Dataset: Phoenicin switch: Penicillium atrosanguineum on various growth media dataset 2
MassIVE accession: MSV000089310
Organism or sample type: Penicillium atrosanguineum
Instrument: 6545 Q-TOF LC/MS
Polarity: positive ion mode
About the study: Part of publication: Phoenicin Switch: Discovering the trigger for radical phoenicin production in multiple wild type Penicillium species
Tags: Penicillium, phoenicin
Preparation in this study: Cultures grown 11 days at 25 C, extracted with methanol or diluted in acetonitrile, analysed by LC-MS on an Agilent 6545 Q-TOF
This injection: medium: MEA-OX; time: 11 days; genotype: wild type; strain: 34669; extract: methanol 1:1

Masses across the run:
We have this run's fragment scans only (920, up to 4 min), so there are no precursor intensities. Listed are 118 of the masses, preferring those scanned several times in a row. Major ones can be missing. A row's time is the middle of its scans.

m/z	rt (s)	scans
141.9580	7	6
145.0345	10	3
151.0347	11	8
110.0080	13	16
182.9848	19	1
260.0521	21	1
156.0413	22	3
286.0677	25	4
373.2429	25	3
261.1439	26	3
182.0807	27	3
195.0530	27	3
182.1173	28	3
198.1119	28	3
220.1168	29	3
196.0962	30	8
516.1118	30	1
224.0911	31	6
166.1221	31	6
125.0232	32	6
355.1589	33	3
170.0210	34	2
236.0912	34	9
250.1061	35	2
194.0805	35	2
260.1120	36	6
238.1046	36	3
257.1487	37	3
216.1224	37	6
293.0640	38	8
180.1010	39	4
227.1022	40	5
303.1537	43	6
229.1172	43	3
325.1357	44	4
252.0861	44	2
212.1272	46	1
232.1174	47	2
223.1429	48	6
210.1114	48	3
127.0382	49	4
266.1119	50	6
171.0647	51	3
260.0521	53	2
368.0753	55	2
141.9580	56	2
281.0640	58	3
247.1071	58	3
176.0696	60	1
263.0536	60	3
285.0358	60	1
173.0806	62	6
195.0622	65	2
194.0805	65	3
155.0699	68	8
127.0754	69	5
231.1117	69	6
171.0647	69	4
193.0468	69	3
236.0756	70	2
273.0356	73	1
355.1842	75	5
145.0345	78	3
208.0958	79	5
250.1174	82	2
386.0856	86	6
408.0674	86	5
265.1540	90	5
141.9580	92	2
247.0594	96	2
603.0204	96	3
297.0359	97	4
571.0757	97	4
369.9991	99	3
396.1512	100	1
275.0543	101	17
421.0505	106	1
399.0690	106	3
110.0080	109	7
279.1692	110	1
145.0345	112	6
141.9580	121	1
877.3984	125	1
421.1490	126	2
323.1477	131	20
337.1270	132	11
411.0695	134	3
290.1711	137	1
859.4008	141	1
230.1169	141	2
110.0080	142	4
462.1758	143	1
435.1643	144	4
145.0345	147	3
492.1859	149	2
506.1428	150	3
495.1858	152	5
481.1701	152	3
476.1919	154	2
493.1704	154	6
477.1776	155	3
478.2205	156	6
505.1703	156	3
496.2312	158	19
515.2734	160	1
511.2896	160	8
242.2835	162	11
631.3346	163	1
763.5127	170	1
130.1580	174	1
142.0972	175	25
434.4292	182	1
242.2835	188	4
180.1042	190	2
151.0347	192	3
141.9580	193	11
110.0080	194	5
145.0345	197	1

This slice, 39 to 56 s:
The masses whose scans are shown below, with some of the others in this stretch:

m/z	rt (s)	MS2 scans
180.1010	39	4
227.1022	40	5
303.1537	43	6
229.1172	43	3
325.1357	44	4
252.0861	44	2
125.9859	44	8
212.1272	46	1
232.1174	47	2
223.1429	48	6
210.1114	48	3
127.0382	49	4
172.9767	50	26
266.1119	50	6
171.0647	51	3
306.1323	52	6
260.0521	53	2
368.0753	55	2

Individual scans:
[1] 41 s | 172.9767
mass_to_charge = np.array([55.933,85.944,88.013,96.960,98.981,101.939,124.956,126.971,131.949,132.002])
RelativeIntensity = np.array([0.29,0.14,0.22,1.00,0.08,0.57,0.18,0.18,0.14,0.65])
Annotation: Reads as inorganic or metal-containing ion. Estimated probability 0.80.

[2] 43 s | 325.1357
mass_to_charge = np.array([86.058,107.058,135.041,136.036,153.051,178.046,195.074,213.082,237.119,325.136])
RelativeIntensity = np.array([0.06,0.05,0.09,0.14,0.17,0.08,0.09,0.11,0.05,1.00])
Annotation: Tentatively CC(=O)NC(CCCN(O)C(=O)C=C(C)CCO)C(=O)O (C13H22N2O6, [M+Na]+). This scan alone may not settle the call. Estimated probability 0.68.
Fragment ions: 325.136 precursor | 237.119 C10H18N2NaO3+ | 213.082 C7H14N2NaO4+ | 195.074 C7H12N2NaO3+ | 178.046 C7H9NNaO3+ | 136.036 C5H7NNaO2+ | 107.058 C4H8N2Na+ | 86.058 C4H8NO+
Candidates for C13H22N2O6 [M+Na]+, with the chance of each: CC(=O)NC(CCCN(O)C(=O)C=C(C)CCO)C(=O)O (0.68) | none of these (0.32)

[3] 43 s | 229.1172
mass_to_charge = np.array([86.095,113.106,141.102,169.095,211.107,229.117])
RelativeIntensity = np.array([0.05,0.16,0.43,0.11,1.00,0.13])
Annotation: Ion C10H17N2O4+, likely [M+H]+ of C10H16N2O4; structure open. Estimated probability 0.99. Class: Carboxylic acids and derivatives.
Fragment ions: 229.117 precursor | 211.107 C10H15N2O3+ | 169.095 C8H13N2O2+ | 141.102 C7H13N2O+ | 113.106 C6H13N2+ | 86.095 C5H12N+
Candidates for C10H16N2O4 [M+H]+, with the chance of each: CC(C)CC1NC(=O)C(CC(=O)O)NC1=O (0.43) | 2-(5-butan-2-yl-3,6-dioxopiperazin-2-yl)acetic acid, CCC(C)C1NC(=O)C(CC(=O)O)NC1=O (in silico) (0.03) | none of these (0.54)

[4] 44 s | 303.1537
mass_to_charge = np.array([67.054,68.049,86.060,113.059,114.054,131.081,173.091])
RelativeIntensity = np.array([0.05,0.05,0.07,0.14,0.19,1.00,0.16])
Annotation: Appears at about the same time as scan 2, and the two masses fit one molecule, C13H22N2O6, as [M+Na]+ there and [M+H]+ here. Tentatively CC(=O)NC(CCCN(O)C(=O)C=C(C)CCO)C(=O)O (C13H22N2O6, [M+H]+). Estimated probability 0.68.
Fragment ions: 173.091 C7H13N2O3+ | 131.081 C5H11N2O2+ | 114.054 C5H8NO2+ | 113.059 C6H9O2+ | 86.060 C4H8NO+ | 68.049 C4H6N+ | 67.054 C5H7+
Candidates for C13H22N2O6 [M+H]+, with the chance of each: CC(=O)NC(CCCN(O)C(=O)C=C(C)CCO)C(=O)O (0.68) | none of these (0.32)

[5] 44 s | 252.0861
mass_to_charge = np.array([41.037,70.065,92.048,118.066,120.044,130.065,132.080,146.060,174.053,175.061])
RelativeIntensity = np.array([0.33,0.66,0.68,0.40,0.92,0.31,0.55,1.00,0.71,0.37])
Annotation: Ion C12H14NO5+, likely [M+H]+ of C12H13NO5; structure open. Estimated probability 0.78.
Fragment ions: 175.061 C7H11O5+ | 174.053 C10H8NO2+ | 146.060 C9H8NO+ | 132.080 C9H10N+ | 130.065 C9H8N+ | 120.044 C7H6NO+ | 118.066 C8H8N+ | 92.048 C6H6N+ | 70.065 C4H8N+ | 41.037 C3H5+
Candidates for C12H13NO5 [M+H]+, with the chance of each: COC(=O)c1ccccc1NC(=O)CCC(=O)O (0.15) | 2-[(3-carboxy-2-methylpropanoyl)amino]benzoic acid, CC(CC(=O)O)C(=O)Nc1ccccc1C(=O)O (0.04) | none of these (0.81)

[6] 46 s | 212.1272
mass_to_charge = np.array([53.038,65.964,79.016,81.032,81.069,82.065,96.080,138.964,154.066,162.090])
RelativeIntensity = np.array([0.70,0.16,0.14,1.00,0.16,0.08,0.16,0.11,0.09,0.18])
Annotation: Ion C11H18NO3+, likely [M+H]+ of C11H17NO3; structure open. Estimated probability 0.79.
Fragment ions: 162.090 C10H12NO+ | 96.080 C6H10N+ | 82.065 C5H8N+ | 81.069 C6H9+ | 81.032 C5H5O+ | 79.016 C5H3O+ | 53.038 C4H5+

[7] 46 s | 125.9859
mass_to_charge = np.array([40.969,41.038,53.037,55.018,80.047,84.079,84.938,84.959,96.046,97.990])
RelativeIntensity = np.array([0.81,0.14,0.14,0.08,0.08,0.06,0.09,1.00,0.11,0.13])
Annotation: Reads as inorganic or metal-containing ion. Estimated probability 0.80.

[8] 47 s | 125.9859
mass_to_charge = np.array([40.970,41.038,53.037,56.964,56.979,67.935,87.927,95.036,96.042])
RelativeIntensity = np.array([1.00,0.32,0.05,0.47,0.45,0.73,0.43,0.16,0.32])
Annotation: Reads as inorganic or metal-containing ion. This scan alone may not settle the call. Estimated probability 0.65.

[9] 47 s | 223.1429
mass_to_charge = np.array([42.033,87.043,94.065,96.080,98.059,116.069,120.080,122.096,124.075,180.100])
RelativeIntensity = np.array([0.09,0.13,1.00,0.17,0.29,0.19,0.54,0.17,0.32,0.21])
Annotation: The ion is C12H19N2O2+. Estimated probability 0.96.
Fragment ions: 180.100 C10H14NO2+ | 124.075 C7H10NO+ | 122.096 C8H12N+ | 120.080 C8H10N+ | 116.069 C5H10NO2+ | 98.059 C5H8NO+ | 96.080 C6H10N+ | 94.065 C6H8N+ | 87.043 C4H7O2+ | 42.033 C2H4N+

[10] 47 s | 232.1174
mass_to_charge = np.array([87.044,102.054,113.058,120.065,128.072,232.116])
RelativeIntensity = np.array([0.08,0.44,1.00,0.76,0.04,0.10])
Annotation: Ion C10H18NO5+, likely [M+H]+ of C10H17NO5; structure open. Estimated probability 0.93.
Fragment ions: 232.116 precursor | 128.072 C6H10NO2+ | 120.065 C4H10NO3+ | 113.058 C6H9O2+ | 102.054 C4H8NO2+ | 87.044 C4H7O2+
Candidates for C10H17NO5 [M+H]+, with the chance of each: CC(=CC(=O)N(O)CCCC(=O)O)CCO (in silico) (0.21) | none of these (0.79)

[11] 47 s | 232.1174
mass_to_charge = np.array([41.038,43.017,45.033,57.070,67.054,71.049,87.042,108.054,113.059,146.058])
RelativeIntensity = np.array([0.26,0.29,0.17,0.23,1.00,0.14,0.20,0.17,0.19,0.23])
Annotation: The ion is C10H18NO5+. This scan alone may not settle the call. Estimated probability 0.98.
Fragment ions: 113.059 C6H9O2+ | 87.042 C4H7O2+ | 71.049 C4H7O+ | 67.054 C5H7+ | 57.070 C4H9+ | 45.033 C2H5O+ | 43.017 C2H3O+ | 41.038 C3H5+

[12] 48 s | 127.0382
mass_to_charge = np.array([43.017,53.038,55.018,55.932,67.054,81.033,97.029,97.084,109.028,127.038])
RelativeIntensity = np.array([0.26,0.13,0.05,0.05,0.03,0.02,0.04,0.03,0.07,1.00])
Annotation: The ion is C6H7O3+. Estimated probability 0.99.
Fragment ions: 127.038 precursor | 109.028 C6H5O2+ | 97.029 C5H5O2+ | 81.033 C5H5O+ | 55.018 C3H3O+ | 53.038 C4H5+ | 43.017 C2H3O+

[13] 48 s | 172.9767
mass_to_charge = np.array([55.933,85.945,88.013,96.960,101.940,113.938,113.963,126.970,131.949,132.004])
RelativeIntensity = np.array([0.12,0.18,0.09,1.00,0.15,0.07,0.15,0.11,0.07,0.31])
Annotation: Reads as inorganic or metal-containing ion. Estimated probability 0.80.

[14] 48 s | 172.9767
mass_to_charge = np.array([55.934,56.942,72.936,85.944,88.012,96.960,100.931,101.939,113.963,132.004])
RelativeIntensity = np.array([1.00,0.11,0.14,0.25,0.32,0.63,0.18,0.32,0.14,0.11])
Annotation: Reads as inorganic or metal-containing ion. Estimated probability 0.80.

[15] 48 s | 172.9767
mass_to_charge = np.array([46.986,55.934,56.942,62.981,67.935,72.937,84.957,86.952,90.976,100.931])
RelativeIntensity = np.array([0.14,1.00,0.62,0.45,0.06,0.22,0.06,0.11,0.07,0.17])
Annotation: Reads as inorganic or metal-containing ion. Estimated probability 0.80.

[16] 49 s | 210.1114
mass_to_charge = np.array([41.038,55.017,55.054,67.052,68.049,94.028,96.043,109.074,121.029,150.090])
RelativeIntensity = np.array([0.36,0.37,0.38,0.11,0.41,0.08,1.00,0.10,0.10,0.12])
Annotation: Ion C11H16NO3+, likely [M+H]+ of C11H15NO3; structure open. Estimated probability 0.82.
Fragment ions: 150.090 C9H12NO+ | 121.029 C7H5O2+ | 96.043 C5H6NO+ | 94.028 C5H4NO+ | 68.049 C4H6N+ | 67.052 C5H7+ | 55.054 C4H7+ | 55.017 C3H3O+ | 41.038 C3H5+

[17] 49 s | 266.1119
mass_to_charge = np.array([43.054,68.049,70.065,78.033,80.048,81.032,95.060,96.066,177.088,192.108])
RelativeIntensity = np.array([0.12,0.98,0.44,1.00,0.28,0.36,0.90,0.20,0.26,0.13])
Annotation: Ion C12H16N3O4+, likely [M+H]+ of C12H15N3O4; structure open. Estimated probability 0.90.
Fragment ions: 177.088 C6H13N2O4+ | 95.060 C5H7N2+ | 80.048 C5H6N+ | 78.033 C5H4N+ | 70.065 C4H8N+ | 68.049 C4H6N+ | 43.054 C3H7+
Candidates for C12H15N3O4 [M+H]+, with the chance of each: CC#Cc1cn(C2CC(O)C(CO)O2)c(=O)nc1N (0.10) | none of these (0.90)

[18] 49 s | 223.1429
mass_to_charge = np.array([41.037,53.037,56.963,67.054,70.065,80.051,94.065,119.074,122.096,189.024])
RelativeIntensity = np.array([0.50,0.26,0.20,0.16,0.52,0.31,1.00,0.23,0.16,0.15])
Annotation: The ion is C12H19N2O2+. This scan alone may not settle the call. Estimated probability 0.97.
Fragment ions: 122.096 C8H12N+ | 94.065 C6H8N+ | 80.051 C5H6N+ | 70.065 C4H8N+ | 67.054 C5H7+ | 53.037 C4H5+ | 41.037 C3H5+

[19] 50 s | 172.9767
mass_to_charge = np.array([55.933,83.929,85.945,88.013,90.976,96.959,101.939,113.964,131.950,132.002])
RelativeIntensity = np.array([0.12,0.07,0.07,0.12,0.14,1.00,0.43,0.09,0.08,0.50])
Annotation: Reads as inorganic or metal-containing ion. Estimated probability 0.80.

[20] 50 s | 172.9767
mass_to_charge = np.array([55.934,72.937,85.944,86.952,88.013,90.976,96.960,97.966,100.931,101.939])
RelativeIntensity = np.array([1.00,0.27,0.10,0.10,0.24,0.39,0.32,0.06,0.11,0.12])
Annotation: Reads as inorganic or metal-containing ion. Estimated probability 0.80.

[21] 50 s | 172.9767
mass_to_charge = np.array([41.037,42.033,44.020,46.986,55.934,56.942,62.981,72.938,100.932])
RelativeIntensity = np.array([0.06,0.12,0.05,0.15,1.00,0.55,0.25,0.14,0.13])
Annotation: Reads as inorganic or metal-containing ion. Estimated probability 0.80.

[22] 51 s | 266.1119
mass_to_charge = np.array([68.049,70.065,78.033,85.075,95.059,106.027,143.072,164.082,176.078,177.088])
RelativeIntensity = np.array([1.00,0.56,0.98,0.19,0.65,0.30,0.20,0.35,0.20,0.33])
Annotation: Ion formula probably C12H16N3O4+. This scan alone may not settle the call. Estimated probability 0.71.
Fragment ions: 177.088 C6H13N2O4+ | 164.082 C8H10N3O+ | 143.072 C7H11O3+ | 106.027 C6H4NO+ | 95.059 C5H7N2+ | 85.075 C4H9N2+ | 78.033 C5H4N+ | 70.065 C4H8N+ | 68.049 C4H6N+

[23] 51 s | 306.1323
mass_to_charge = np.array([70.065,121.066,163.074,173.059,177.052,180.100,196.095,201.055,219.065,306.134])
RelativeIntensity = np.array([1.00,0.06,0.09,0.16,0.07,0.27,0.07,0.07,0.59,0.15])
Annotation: Ion formula probably C16H20NO5+. This scan alone may not settle the call. Estimated probability 0.82.
Fragment ions: 306.134 precursor | 219.065 C12H11O4+ | 201.055 C12H9O3+ | 196.095 C10H14NO3+ | 180.100 C10H14NO2+ | 177.052 C10H9O3+ | 173.059 C11H9O2+ | 163.074 C10H11O2+ | 121.066 C8H9O+ | 70.065 C4H8N+
Candidates for C16H19NO5 [M+H]+, with the chance of each: nesocodin (oxo-form), COC1=CC(=CC=CN2CCCC2C(=O)O)C=C(OC)C1=O (0.10) | none of these (0.90)

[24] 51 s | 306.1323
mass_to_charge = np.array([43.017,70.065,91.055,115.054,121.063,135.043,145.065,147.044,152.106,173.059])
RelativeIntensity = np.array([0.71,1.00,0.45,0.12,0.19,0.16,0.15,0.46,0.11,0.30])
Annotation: Ion formula probably C16H20NO5+. Estimated probability 0.83.
Fragment ions: 173.059 C11H9O2+ | 152.106 C9H14NO+ | 147.044 C9H7O2+ | 145.065 C10H9O+ | 135.043 C8H7O2+ | 121.063 C8H9O+ | 115.054 C9H7+ | 91.055 C7H7+ | 70.065 C4H8N+ | 43.017 C2H3O+
Candidates for C16H19NO5 [M+H]+, with the chance of each: nesocodin (oxo-form), COC1=CC(=CC=CN2CCCC2C(=O)O)C=C(OC)C1=O (0.14) | none of these (0.86)

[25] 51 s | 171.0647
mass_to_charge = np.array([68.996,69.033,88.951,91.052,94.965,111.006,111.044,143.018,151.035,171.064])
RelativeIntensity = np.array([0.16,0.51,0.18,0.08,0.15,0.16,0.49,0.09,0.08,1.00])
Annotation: Ion C8H11O4+, likely [M+H]+ of C8H10O4; structure open. Estimated probability 0.78.
Fragment ions: 171.064 precursor | 111.044 C6H7O2+ | 111.006 C5H3O3+ | 69.033 C4H5O+ | 68.996 C3HO2+
Candidates for C8H10O4 [M+H]+, with the chance of each: [(1E,3E)-4-acetyloxybuta-1,3-dienyl] acetate, CC(=O)OC=CC=COC(C)=O (0.15) | 4-acetyloxybut-2-ynyl acetate, CC(=O)OCC#CCOC(C)=O (0.05) | methyl 1-hydroxy-6-oxocyclohex-2-ene-1-carboxylate, COC(=O)C1(O)C=CCCC1=O (0.04) | none of these (0.76)

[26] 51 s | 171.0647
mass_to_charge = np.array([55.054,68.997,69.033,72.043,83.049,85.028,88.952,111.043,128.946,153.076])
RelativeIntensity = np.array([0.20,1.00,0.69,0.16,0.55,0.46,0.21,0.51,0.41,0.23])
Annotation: Ion C8H11O4+, likely [M+H]+ of C8H10O4; structure open. Estimated probability 0.86.
Fragment ions: 111.043 C6H7O2+ | 85.028 C4H5O2+ | 83.049 C5H7O+ | 69.033 C4H5O+ | 68.997 C3HO2+ | 55.054 C4H7+
Candidates for C8H10O4 [M+H]+, with the chance of each: CC(=O)OC1=C(C)OC(C)C1=O (0.13) | (6-methyl-5-oxo-2H-pyran-6-yl) acetate, CC(=O)OC1(C)OCC=CC1=O (0.05) | dimethyl 2-methylidenecyclopropane-1,1-dicarboxylate, C=C1CC1(C(=O)OC)C(=O)OC (0.05) | COc1coc(C(C)=O)c1OC (0.03) | none of these (0.74)

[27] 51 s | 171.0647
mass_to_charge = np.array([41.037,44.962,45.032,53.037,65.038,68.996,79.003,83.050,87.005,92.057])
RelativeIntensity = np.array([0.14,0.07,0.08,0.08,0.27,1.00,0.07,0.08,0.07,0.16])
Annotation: Ion C8H11O4+, likely [M+H]+ of C8H10O4; structure open. Estimated probability 0.88.
Fragment ions: 83.050 C5H7O+ | 68.996 C3HO2+ | 65.038 C5H5+ | 53.037 C4H5+ | 45.032 C2H5O+ | 41.037 C3H5+
Candidates for C8H10O4 [M+H]+, with the chance of each: methyl 4-cyclopropyl-2,4-dioxobutanoate, COC(=O)C(=O)CC(=O)C1CC1 (0.07) | methyl 2-hydroxy-4-oxocyclohex-2-ene-1-carboxylate, COC(=O)C1CCC(=O)C=C1O (0.05) | methyl 2,6-dioxocyclohexane-1-carboxylate, COC(=O)C1C(=O)CCCC1=O (0.03) | none of these (0.85)

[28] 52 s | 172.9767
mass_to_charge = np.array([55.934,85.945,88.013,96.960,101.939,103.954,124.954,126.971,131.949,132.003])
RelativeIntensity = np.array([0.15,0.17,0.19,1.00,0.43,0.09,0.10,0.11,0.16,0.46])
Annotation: Reads as inorganic or metal-containing ion. Estimated probability 0.80.

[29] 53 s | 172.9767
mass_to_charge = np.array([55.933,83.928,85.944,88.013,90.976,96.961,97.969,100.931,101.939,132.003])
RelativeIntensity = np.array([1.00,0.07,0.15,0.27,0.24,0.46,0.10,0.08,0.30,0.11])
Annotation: Reads as inorganic or metal-containing ion. Estimated probability 0.80.

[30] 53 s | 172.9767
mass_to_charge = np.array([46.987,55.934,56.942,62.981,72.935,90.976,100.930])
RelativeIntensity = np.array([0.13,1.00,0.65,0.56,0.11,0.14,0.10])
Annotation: Reads as inorganic or metal-containing ion. Estimated probability 0.80.

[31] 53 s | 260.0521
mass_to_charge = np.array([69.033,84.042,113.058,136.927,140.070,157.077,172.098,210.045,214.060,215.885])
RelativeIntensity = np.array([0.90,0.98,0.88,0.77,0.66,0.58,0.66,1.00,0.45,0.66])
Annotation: No formula scored well. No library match.

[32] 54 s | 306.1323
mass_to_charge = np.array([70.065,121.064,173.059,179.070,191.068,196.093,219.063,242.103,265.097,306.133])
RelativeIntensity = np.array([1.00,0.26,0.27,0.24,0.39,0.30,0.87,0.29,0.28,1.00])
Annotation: Ion formula probably C16H20NO5+. Estimated probability 0.57.
Fragment ions: 306.133 precursor | 242.103 C11H16NO5+ | 219.063 C12H11O4+ | 191.068 C11H11O3+ | 179.070 C10H11O3+ | 173.059 C11H9O2+ | 121.064 C8H9O+ | 70.065 C4H8N+
Candidates for C16H19NO5 [M+H]+, with the chance of each: Rohitukine, Cc1cc(=O)c2c(O)cc(O)c(C3CCN(C)CC3O)c2o1 (0.22) | nesocodin (oxo-form), COC1=CC(=CC=CN2CCCC2C(=O)O)C=C(OC)C1=O (0.15) | none of these (0.63)

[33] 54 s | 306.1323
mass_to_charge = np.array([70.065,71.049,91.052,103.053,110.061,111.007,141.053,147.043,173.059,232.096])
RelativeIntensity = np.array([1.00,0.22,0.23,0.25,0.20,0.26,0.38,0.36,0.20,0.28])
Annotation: Ion formula probably C16H20NO5+. Estimated probability 0.72.
Fragment ions: 232.096 C13H14NO3+ | 173.059 C11H9O2+ | 147.043 C9H7O2+ | 141.053 C7H9O3+ | 111.007 C5H3O3+ | 110.061 C6H8NO+ | 103.053 C8H7+ | 71.049 C4H7O+ | 70.065 C4H8N+
Candidates for C16H19NO5 [M+H]+, with the chance of each: Rohitukine, Cc1cc(=O)c2c(O)cc(O)c(C3CCN(C)CC3O)c2o1 (0.05) | nesocodin (oxo-form), COC1=CC(=CC=CN2CCCC2C(=O)O)C=C(OC)C1=O (0.05) | none of these (0.90)

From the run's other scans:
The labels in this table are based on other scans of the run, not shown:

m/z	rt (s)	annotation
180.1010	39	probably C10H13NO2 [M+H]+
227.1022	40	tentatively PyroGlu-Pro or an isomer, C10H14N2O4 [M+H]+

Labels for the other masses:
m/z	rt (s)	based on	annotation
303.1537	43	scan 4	tentatively CC(=O)NC(CCCN(O)C(=O)C=C(C)CCO)C(=O)O, C13H22N2O6 [M+H]+
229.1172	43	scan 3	probably C10H16N2O4 [M+H]+
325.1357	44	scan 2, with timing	probably [M+Na]+ of the molecule that gives 303.1537 (tentatively CC(=O)NC(CCCN(O)C(=O)C=C(C)CCO)C(=O)O)
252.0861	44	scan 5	probably C12H13NO5 [M+H]+
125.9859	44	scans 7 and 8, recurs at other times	probably an inorganic or metal-containing ion (perhaps background, or a peak's tail)
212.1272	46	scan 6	probably C11H17NO3 [M+H]+
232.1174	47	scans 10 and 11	probably C10H17NO5 [M+H]+
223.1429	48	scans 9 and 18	C12H19N2O2+
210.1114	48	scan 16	probably C11H15NO3 [M+H]+
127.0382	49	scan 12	C6H7O3+
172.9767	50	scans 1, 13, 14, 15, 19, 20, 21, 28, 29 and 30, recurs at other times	probably an inorganic or metal-containing ion (perhaps background, or a peak's tail)
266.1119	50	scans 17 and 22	probably C12H15N3O4 [M+H]+
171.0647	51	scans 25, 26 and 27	probably C8H10O4 [M+H]+
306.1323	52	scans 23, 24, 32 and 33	tentatively C16H20NO5+
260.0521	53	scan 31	unassigned
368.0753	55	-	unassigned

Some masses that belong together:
- At 43 s, 2 masses probably come from one molecule, tentatively CC(=O)NC(CCCN(O)C(=O)C=C(C)CCO)C(=O)O (C13H22N2O6): 303.1537 [M+H]+ and 325.1357 [M+Na]+.